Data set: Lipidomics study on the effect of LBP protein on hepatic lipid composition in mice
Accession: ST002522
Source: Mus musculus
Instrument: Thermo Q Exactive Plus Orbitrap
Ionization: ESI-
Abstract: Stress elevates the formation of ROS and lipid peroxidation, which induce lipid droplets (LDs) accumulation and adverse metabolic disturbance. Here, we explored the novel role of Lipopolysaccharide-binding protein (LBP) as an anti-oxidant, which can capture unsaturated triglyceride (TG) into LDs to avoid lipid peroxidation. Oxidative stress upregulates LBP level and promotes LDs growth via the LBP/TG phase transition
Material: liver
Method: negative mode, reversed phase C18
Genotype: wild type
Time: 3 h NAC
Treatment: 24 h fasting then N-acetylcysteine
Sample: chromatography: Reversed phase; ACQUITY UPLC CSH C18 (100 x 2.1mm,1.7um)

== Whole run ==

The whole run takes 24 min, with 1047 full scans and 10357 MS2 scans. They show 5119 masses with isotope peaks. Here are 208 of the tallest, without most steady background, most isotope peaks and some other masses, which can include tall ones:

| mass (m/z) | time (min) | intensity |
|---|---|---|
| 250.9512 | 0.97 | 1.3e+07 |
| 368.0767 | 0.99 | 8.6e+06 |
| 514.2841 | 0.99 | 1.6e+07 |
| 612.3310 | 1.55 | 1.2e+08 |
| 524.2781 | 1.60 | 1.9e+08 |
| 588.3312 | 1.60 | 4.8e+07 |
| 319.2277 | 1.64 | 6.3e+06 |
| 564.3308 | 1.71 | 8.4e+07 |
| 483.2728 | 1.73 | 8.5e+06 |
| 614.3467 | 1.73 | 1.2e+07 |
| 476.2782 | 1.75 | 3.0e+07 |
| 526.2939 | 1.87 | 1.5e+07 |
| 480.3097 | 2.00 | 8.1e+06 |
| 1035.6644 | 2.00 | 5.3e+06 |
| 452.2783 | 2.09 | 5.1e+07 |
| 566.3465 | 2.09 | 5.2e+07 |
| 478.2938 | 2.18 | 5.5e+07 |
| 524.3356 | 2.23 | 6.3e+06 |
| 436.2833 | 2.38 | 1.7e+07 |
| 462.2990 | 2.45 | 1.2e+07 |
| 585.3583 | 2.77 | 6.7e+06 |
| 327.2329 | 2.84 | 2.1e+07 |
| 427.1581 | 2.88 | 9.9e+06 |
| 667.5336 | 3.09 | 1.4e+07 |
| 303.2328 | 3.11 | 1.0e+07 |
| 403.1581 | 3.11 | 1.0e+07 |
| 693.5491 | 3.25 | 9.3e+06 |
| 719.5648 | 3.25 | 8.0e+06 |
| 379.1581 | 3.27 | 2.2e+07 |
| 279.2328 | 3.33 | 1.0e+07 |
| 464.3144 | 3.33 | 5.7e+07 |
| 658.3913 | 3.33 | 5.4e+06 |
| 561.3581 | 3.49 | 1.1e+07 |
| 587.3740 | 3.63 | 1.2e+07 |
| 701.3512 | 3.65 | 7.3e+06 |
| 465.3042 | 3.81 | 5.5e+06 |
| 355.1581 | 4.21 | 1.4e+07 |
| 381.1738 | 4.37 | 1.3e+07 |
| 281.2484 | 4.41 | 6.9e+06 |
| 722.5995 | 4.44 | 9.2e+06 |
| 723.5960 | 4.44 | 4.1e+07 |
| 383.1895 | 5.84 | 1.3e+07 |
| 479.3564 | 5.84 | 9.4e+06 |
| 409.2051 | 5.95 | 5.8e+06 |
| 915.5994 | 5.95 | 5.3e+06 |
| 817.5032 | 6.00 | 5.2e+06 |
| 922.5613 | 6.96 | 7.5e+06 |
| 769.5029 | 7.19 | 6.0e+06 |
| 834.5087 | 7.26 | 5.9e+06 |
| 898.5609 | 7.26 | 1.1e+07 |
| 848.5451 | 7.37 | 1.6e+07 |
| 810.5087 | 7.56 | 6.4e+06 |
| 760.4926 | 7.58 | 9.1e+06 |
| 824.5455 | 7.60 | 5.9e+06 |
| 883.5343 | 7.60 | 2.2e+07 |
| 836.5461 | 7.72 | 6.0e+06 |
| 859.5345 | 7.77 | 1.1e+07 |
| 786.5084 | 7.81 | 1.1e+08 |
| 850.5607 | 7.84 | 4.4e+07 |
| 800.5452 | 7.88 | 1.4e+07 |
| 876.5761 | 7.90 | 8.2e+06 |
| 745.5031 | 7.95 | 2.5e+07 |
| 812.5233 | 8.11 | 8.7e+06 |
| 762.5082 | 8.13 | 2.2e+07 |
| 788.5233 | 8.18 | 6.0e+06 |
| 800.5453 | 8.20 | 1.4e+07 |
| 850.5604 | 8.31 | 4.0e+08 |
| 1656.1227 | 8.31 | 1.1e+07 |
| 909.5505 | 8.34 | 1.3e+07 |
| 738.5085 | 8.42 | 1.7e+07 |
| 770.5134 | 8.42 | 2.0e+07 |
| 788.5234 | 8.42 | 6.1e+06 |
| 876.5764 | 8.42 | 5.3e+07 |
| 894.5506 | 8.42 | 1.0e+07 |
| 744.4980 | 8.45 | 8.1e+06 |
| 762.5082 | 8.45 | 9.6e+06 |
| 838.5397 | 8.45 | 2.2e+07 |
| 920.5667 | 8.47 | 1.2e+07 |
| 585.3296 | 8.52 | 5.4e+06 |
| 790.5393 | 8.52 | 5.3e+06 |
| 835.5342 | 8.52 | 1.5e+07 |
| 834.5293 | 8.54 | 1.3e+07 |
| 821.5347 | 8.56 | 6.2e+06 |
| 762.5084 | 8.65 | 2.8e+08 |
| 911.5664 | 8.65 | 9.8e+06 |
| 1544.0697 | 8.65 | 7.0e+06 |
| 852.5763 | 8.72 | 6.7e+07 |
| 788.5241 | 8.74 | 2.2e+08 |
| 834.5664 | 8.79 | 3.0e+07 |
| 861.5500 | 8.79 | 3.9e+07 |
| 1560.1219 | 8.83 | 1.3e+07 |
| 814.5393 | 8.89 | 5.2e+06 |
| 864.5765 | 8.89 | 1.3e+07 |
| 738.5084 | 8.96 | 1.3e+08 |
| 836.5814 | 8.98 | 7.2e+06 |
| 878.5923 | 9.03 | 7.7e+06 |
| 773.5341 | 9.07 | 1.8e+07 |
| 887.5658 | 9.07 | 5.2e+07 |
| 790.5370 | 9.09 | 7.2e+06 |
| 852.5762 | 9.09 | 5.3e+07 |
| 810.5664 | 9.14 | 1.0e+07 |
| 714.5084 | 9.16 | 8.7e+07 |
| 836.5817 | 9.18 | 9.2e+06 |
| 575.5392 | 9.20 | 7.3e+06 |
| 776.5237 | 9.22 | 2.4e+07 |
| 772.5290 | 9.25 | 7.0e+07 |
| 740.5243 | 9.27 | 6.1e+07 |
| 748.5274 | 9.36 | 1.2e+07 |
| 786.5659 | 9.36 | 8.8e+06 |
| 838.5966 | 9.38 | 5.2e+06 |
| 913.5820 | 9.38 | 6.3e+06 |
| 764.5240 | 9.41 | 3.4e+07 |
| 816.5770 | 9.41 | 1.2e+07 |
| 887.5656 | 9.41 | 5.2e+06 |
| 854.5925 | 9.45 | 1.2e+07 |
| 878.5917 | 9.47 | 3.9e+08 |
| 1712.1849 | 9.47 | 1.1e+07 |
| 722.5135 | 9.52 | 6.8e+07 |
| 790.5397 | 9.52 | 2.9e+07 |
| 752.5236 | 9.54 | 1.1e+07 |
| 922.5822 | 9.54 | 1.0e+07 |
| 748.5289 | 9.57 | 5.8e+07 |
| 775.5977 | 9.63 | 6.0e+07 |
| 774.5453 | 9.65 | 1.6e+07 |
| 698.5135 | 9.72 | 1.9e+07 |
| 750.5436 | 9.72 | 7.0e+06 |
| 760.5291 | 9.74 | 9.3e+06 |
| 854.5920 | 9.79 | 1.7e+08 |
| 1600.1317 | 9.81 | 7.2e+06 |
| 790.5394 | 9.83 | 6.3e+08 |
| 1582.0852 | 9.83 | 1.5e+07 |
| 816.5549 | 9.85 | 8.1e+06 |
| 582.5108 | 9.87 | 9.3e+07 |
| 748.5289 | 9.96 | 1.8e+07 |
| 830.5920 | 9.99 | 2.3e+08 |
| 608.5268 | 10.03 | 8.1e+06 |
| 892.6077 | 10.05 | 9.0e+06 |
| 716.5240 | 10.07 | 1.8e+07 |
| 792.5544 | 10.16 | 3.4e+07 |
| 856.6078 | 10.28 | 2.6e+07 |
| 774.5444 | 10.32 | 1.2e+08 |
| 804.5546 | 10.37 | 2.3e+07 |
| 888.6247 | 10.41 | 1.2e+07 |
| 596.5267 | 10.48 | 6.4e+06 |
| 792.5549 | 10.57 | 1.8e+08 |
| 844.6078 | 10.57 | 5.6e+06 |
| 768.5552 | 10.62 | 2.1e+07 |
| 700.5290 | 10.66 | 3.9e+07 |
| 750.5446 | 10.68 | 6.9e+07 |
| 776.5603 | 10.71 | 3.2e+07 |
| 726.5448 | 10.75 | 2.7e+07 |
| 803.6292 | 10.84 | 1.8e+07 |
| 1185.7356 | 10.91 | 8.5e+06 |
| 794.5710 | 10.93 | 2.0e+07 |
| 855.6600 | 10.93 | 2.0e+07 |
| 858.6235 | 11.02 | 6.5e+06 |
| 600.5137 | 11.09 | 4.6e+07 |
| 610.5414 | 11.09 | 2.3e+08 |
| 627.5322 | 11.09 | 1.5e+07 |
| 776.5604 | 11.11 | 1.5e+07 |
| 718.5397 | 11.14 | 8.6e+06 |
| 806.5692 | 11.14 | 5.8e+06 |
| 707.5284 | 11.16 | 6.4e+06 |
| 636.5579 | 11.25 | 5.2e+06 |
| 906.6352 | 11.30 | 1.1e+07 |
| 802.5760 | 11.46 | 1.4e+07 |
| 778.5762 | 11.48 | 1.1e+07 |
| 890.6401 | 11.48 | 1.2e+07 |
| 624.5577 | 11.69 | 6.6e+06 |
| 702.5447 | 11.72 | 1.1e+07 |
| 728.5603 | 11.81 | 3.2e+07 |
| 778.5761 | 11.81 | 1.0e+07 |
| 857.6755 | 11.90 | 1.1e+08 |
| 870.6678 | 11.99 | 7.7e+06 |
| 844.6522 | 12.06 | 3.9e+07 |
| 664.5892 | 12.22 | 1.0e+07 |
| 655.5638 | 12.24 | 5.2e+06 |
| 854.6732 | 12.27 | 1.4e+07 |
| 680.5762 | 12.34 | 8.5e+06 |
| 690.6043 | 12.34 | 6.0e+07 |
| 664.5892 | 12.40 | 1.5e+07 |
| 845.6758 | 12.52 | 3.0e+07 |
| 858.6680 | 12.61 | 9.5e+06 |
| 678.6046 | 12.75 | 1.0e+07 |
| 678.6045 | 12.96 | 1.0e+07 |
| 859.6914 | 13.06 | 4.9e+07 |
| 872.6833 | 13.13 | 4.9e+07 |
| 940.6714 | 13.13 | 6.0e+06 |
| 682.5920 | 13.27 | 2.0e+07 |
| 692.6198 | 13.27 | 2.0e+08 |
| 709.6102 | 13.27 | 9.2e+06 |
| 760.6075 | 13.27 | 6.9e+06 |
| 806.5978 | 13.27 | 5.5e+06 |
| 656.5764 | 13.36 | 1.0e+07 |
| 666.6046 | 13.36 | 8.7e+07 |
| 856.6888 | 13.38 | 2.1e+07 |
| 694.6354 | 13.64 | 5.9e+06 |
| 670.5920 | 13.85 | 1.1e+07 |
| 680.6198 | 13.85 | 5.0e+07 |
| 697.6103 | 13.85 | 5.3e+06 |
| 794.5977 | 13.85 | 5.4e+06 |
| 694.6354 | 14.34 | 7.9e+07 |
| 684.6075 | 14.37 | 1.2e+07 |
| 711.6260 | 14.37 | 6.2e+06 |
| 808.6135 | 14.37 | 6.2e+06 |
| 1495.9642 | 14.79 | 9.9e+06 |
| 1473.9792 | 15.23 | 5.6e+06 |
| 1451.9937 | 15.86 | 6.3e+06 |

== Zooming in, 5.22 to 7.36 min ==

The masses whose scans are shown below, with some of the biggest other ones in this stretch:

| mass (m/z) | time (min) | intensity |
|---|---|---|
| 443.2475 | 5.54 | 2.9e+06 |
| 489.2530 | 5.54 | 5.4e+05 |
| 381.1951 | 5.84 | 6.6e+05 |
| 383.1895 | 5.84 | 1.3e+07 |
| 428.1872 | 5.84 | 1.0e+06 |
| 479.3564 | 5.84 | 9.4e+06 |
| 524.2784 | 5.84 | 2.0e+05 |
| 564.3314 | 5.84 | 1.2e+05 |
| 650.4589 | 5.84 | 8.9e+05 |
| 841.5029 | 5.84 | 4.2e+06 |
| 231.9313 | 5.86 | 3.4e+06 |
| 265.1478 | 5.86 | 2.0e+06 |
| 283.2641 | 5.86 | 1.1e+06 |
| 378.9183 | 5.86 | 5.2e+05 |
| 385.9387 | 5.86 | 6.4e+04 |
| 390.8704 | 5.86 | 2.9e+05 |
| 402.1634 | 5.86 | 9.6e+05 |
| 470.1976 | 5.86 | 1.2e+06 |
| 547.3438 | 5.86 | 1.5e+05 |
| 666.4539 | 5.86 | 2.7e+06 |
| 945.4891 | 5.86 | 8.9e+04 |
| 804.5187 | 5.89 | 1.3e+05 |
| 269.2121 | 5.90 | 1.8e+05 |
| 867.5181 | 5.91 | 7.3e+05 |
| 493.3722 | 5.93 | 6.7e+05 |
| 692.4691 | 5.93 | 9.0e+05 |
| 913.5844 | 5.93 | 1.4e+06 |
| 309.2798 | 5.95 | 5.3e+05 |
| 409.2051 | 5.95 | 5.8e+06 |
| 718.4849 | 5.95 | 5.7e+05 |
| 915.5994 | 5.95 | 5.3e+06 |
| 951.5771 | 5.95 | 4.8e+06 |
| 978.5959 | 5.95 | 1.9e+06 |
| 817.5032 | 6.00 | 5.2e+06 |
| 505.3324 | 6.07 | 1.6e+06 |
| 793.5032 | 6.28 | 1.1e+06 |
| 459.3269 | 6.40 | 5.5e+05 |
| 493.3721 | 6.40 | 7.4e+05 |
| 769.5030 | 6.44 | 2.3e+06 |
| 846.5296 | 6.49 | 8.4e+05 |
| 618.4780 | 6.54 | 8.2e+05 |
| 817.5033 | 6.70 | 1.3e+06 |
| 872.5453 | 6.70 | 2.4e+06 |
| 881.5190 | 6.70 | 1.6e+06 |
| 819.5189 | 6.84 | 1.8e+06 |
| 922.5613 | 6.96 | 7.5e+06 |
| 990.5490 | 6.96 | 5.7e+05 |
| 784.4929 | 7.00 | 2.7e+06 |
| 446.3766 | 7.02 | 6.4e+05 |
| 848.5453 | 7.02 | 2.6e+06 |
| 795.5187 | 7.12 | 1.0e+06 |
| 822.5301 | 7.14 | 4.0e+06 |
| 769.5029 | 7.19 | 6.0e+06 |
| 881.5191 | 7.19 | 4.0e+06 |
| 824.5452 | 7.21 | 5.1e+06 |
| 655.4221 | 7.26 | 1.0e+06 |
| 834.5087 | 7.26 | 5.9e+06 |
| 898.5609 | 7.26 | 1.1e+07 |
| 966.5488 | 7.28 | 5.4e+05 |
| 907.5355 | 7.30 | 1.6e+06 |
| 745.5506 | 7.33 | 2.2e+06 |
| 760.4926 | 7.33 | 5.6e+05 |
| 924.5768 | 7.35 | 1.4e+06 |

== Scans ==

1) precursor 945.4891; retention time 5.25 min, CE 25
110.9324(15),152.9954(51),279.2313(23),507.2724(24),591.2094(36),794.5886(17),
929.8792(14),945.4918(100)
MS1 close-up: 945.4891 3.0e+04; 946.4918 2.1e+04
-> Likely DLCL 36:4, CCCCCC=CC=CCCCCCCCCC(=O)OCC(O)COP(=O)(O)OCC(O)COP(=O)(O)OCC(O)COC(=O)CCCCCCCCC=CC=CCCCCC or a close isomer (C45H82O15P2, [M+Na-2H]-). This ion alone may not settle the call. Confidence 0.75.
Fragment ions:
  m/z 591.2094 C24H42NaO11P2-
  m/z 945.4918 C45H80NaO15P2- (precursor)

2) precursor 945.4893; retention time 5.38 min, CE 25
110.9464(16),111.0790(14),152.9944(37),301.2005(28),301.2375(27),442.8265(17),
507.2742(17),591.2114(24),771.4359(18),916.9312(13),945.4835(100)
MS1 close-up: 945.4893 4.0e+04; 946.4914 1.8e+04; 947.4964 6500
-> Ion formula C45H80NaO15P2-; adduct and structure open. This ion alone may not settle the call.

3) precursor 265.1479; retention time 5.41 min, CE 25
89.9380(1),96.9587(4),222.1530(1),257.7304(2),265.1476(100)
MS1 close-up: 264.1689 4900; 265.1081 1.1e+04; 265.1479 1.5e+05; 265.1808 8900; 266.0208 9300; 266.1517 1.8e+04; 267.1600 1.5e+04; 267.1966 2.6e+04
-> Ion formula C12H25O4S-; adduct and structure open. A better scan would help confirm this.

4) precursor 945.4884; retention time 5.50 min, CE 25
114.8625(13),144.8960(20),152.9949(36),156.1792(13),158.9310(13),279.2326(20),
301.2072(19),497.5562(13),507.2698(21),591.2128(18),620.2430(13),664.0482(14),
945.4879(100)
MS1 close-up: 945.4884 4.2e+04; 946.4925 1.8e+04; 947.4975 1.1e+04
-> DLCL 36:4, CCCCCC=CC=CCCCCCCCCC(=O)OCC(O)COP(=O)(O)OCC(O)COP(=O)(O)OCC(O)COC(=O)CCCCCCCCC=CC=CCCCCC or a close isomer (C45H82O15P2, [M+Na-2H]-). Confidence 0.92. Class: Glycerophospholipids. This ion alone may not settle the call.
Fragment ions:
  m/z 279.2326 C18H31O2-
  m/z 591.2128 C26H41O11P2-
  m/z 945.4879 C45H80NaO15P2- (precursor)

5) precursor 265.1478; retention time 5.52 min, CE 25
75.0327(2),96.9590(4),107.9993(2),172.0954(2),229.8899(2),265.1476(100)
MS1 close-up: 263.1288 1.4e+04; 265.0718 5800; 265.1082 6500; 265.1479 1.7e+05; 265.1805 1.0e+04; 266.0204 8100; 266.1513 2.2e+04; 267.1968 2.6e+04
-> Ion formula probably C12H25O4S-. A better scan would help confirm this.

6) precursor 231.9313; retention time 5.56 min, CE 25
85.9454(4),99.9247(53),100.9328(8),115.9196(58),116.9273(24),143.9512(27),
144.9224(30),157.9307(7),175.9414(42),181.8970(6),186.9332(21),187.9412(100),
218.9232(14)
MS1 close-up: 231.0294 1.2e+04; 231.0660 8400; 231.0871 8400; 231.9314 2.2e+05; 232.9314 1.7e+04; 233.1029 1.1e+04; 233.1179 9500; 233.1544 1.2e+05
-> Likely inorganic or metal-containing ion. Confidence 0.80.

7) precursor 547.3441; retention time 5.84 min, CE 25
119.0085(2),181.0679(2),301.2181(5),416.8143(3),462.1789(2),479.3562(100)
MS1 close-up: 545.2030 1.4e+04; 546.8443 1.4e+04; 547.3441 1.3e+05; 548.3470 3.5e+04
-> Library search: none. Ranked ion formulas (unconfirmed): C26H52N4O4PS-, score 0.18.

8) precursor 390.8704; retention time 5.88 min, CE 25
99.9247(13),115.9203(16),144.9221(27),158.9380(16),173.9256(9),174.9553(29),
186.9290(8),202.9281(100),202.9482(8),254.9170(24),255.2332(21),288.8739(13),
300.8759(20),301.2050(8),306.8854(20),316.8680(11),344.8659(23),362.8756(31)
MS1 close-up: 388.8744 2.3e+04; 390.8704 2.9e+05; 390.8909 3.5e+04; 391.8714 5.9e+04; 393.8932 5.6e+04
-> Likely inorganic or metal-containing ion. Confidence 0.80.

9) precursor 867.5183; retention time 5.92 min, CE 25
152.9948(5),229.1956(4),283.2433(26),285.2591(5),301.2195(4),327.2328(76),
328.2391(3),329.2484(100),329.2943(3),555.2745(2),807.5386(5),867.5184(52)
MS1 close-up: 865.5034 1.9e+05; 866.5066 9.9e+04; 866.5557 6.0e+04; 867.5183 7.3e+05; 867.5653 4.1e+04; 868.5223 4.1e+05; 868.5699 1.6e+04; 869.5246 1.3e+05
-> The fragments point to phosphatidylglycerol (or its isomer BMP): PG 22:5_22:6, C50H77O10P, [M-H]-.
Fragment ions:
  m/z 152.9948 C3H6O5P-
  m/z 229.1956 C17H25-
  m/z 283.2433 C21H31-
  m/z 285.2591 C21H33-
  m/z 327.2328 C22H31O2-
  m/z 329.2484 C22H33O2-
  m/z 867.5184 C50H76O10P- (precursor)

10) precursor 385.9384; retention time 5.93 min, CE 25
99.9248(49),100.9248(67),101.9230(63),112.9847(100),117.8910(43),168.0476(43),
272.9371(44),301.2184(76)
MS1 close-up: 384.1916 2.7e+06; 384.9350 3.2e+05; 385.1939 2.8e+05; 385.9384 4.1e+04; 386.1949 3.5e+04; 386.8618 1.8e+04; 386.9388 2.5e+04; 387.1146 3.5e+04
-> Likely inorganic or metal-containing ion. Confidence 0.65.

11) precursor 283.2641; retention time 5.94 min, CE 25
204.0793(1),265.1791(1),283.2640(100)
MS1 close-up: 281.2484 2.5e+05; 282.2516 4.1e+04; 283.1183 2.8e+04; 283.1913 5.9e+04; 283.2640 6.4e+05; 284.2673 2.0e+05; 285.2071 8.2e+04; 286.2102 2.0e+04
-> Ion formula C18H35O2-; adduct and structure open. A better scan would help confirm this.

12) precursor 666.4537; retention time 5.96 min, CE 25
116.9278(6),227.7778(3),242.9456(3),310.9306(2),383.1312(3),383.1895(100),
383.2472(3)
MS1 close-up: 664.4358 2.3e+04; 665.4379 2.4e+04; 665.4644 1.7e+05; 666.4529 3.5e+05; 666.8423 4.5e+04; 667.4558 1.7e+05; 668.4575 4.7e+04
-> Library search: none. Ranked ion formulas (unconfirmed): C44H60NO4-, score 0.65. The first would be C44H61NO4 as [M-H]-.

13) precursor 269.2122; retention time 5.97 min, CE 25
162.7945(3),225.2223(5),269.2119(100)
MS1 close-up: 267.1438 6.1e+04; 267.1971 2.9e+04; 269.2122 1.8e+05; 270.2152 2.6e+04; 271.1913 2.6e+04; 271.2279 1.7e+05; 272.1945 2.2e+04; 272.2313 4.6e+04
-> Ion formula probably C16H29O3-. A better scan would help confirm this. Confidence 0.77.
Fragment ions:
  m/z 225.2223 C15H29O- (CO2 lost)
  m/z 269.2119 C16H29O3- (precursor)

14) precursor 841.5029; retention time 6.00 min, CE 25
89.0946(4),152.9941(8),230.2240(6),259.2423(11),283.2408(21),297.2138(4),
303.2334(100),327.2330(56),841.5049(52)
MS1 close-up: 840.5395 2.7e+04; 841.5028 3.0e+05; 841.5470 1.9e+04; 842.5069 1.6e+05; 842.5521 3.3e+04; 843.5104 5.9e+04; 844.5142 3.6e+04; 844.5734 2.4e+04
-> Likely formula C48H75O10P ([M-H]-, ion C48H74O10P-). Confidence 1.00. Class: Glycerophospholipids.
Fragment ions:
  m/z 259.2423 C19H31-
  m/z 303.2334 C20H31O2-
  m/z 327.2330 C22H31O2-
  m/z 841.5049 C48H74O10P- (precursor)

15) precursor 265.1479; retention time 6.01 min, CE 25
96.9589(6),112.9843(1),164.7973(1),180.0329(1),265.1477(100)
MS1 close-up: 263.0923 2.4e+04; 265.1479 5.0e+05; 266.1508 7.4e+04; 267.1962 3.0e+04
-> Ion formula probably C12H25O4S-.

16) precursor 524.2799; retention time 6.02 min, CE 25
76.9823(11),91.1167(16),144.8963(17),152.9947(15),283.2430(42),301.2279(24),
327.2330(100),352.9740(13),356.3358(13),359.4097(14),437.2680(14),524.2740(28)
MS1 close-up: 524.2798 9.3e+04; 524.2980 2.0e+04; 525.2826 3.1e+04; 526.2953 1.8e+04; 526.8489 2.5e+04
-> Likely formula C27H44NO7P ([M-H]-, ion C27H43NO7P-). Confidence 0.90. Class: Glycerophospholipids. A better scan would help confirm this.
Fragment ions:
  m/z 283.2430 C21H31-
  m/z 327.2330 C22H31O2- (C5H12NO5P lost)
  m/z 524.2740 C27H43NO7P- (precursor)

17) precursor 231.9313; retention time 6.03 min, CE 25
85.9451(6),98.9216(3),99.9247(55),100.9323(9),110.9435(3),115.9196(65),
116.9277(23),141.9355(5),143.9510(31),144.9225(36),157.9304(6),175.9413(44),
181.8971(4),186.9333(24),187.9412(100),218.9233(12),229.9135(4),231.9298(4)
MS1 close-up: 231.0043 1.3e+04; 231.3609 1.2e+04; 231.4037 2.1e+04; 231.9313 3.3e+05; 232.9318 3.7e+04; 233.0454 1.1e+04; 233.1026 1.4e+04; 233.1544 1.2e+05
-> Likely inorganic or metal-containing ion. Confidence 0.80.

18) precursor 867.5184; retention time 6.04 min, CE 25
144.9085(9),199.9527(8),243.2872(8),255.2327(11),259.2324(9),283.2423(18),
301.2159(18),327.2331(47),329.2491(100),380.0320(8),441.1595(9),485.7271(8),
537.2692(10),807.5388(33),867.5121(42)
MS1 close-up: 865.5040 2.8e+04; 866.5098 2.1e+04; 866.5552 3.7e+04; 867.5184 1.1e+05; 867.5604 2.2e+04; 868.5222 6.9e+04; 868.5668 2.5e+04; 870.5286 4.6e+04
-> Ion formula C50H76O10P-; adduct and structure open. Confidence 1.00. Class: Glycerophospholipids.
Fragment ions:
  m/z 255.2327 C16H31O2-
  m/z 283.2423 C21H31-
  m/z 327.2331 C22H31O2-
  m/z 329.2491 C22H33O2-
  m/z 867.5121 C50H76O10P- (precursor)

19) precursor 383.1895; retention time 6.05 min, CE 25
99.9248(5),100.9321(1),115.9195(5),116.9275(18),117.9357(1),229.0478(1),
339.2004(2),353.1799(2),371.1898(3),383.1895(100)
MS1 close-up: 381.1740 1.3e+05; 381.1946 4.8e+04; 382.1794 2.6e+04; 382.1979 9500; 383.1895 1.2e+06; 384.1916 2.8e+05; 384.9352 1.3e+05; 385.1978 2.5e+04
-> Reads as iron adduct ion (FeC16H38NO3Cl-). Confidence 0.51.

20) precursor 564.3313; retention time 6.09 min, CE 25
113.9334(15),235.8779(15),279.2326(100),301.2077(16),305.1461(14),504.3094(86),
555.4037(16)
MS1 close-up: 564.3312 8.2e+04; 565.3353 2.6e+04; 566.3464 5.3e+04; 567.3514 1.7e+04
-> [M+HCOO]- of LPC 18:2, C26H50NO7P (rule-based lipid annotation).
Fragment ions:
  m/z 279.2326 C18H31O2-
  m/z 504.3094 C25H47NO7P- (C2H4O2 lost)

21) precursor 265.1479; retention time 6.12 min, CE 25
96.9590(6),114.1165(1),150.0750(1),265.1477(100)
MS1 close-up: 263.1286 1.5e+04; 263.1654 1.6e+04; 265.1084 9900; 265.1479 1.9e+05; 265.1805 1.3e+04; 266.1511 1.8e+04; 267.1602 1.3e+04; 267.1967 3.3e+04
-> Ion formula probably C12H25O4S-.

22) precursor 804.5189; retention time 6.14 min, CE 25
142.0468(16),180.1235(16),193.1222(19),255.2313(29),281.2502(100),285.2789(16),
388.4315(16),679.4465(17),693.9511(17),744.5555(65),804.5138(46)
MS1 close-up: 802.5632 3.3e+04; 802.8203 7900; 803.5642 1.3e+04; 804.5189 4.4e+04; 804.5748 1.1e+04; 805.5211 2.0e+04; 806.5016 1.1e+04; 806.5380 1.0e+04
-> Ion formula probably C45H75NO9P-.

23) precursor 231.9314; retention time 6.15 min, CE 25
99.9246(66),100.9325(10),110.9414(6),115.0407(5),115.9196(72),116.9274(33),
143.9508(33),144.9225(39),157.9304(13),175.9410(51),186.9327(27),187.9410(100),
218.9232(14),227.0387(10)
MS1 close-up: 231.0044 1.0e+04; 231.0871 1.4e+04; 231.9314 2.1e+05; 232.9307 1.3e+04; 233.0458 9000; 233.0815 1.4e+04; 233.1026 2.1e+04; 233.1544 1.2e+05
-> Likely inorganic or metal-containing ion. Confidence 0.80.

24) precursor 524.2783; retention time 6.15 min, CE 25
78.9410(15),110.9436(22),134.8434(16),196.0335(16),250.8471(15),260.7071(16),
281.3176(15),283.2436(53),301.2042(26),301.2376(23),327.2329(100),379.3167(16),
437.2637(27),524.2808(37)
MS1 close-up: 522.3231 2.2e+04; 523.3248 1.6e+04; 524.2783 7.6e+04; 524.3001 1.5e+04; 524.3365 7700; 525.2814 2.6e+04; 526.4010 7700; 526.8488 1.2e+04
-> Likely formula C27H44NO7P ([M-H]-, ion C27H43NO7P-). Confidence 0.88. Class: Glycerophospholipids. A better scan would help confirm this.
Fragment ions:
  m/z 283.2436 C21H31-
  m/z 301.2042 C19H27NO2-•
  m/z 301.2376 C17H33O4-
  m/z 327.2329 C22H31O2- (C5H12NO5P lost)
  m/z 524.2808 C27H43NO7P- (precursor)

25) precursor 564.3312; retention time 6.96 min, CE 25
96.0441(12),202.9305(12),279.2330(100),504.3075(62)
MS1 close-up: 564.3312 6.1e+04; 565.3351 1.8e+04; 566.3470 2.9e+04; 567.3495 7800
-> Probably LPC 18:2, C26H50NO7P, as [M+HCOO]-. Confidence 0.81.
Fragment ions:
  m/z 279.2330 C18H31O2-

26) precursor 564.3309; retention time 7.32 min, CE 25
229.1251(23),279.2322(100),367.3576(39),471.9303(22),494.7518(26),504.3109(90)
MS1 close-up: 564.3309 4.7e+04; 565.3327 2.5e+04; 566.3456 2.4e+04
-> [M+HCOO]- of LPC 18:2, C26H50NO7P (rule-based lipid annotation). Double-bond position and branching are not determined.
Fragment ions:
  m/z 279.2322 C18H31O2-

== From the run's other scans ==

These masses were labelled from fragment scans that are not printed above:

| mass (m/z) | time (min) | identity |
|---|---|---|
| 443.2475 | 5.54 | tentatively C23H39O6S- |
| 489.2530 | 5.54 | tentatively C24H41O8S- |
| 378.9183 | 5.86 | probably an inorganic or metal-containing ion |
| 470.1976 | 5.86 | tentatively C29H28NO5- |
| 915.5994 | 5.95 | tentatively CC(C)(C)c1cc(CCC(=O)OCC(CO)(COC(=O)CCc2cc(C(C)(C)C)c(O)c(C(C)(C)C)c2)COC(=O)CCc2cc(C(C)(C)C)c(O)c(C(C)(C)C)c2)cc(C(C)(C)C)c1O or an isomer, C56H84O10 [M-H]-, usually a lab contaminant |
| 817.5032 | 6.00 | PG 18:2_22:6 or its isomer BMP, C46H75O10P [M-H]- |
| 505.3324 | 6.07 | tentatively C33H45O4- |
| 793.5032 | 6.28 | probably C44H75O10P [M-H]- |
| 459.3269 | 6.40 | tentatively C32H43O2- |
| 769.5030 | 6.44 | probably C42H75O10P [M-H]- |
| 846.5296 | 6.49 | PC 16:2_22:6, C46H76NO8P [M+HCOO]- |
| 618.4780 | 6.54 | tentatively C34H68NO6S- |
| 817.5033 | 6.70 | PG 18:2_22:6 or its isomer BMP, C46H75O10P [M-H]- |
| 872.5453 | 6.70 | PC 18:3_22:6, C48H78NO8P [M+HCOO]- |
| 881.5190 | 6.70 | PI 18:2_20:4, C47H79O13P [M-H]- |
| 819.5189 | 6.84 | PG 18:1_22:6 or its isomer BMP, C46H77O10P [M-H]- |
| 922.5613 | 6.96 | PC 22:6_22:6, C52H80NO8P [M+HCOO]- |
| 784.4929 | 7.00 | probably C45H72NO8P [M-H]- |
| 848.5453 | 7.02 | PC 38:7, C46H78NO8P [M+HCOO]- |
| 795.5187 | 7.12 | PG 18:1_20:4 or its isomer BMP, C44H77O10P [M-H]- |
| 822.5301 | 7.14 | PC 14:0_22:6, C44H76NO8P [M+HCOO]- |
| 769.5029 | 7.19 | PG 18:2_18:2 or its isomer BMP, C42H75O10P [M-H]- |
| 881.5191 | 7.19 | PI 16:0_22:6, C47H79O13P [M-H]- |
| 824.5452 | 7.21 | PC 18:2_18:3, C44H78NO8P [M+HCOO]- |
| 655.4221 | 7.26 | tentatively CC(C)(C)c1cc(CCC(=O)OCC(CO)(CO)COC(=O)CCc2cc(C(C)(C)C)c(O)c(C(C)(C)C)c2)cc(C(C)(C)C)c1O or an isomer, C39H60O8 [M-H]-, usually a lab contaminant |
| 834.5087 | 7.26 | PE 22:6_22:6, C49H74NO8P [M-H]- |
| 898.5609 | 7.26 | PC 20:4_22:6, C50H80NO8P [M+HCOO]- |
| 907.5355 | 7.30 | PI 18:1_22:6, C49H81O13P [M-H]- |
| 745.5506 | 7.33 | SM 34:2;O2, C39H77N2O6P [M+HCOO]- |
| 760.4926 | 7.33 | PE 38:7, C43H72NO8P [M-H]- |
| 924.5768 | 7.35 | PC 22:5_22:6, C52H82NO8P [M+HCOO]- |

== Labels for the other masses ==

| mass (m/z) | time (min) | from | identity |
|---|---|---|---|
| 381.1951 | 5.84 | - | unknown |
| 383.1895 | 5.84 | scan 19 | probably an iron adduct ion |
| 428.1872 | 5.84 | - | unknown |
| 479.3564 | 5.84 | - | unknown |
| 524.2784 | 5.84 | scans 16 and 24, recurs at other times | probably C27H44NO7P [M-H]- (perhaps background, or a peak's tail) |
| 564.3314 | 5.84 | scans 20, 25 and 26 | LPC 18:2, C26H50NO7P [M+HCOO]- |
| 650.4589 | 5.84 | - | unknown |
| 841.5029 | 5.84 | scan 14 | probably C48H75O10P [M-H]- |
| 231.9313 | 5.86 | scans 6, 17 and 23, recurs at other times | probably an inorganic or metal-containing ion (perhaps background, or a peak's tail) |
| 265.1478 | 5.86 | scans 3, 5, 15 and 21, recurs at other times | probably C12H25O4S- (perhaps background, or a peak's tail) |
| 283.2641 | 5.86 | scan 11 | probably C18H35O2- |
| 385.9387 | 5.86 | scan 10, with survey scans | probably an isotope peak of 384.9352 |
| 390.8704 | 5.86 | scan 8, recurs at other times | probably an inorganic or metal-containing ion (perhaps background, or a peak's tail) |
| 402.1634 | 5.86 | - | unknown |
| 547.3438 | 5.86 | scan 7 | unknown |
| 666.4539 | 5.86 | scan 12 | unknown |
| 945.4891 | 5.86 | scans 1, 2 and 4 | likely DLCL 36:4 or an isomer, C45H82O15P2 [M+Na-2H]- |
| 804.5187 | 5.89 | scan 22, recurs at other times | tentatively C45H75NO9P- (perhaps background, or a peak's tail) |
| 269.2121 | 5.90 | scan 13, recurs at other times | tentatively C16H29O3- (perhaps background, or a peak's tail) |
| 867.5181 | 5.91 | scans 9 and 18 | PG 22:5_22:6 or its isomer BMP, C50H77O10P [M-H]- |
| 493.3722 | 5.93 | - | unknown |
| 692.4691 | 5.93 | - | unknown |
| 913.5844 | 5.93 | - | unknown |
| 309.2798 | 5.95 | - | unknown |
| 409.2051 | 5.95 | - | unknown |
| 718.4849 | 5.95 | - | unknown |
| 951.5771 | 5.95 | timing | probably [M+Cl]- of the molecule that gives 915.5994 (C56H84O10), usually a lab contaminant |
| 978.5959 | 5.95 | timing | probably [M+NO3]- of the molecule that gives 915.5994 (C56H84O10), usually a lab contaminant |
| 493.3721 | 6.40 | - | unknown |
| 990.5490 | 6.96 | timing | probably [M+HCOO+HCOONa]- of the molecule that gives 922.5613 (PC 22:6_22:6) |
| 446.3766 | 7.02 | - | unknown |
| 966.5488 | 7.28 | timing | probably [M+HCOO+HCOONa]- of the molecule that gives 898.5609 (PC 20:4_22:6) |

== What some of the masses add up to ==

- At 5.95 min, 3 masses probably come from one molecule, tentatively CC(C)(C)c1cc(CCC(=O)OCC(CO)(COC(=O)CCc2cc(C(C)(C)C)c(O)c(C(C)(C)C)c2)COC(=O)CCc2cc(C(C)(C)C)c(O)c(C(C)(C)C)c2)cc(C(C)(C)C)c1O or an isomer (C56H84O10), usually a lab contaminant: 915.5994 [M-H]-, 951.5771 [M+Cl]- and 978.5959 [M+NO3]-.
- At 6.96 min, 2 masses probably come from one molecule, PC 22:6_22:6 (C52H80NO8P): 922.5613 [M+HCOO]- and 990.5490 [M+HCOO+HCOONa]-.
- At 7.26 min, 2 masses probably come from one molecule, PC 20:4_22:6 (C50H80NO8P): 898.5609 [M+HCOO]- and 966.5488 [M+HCOO+HCOONa]-.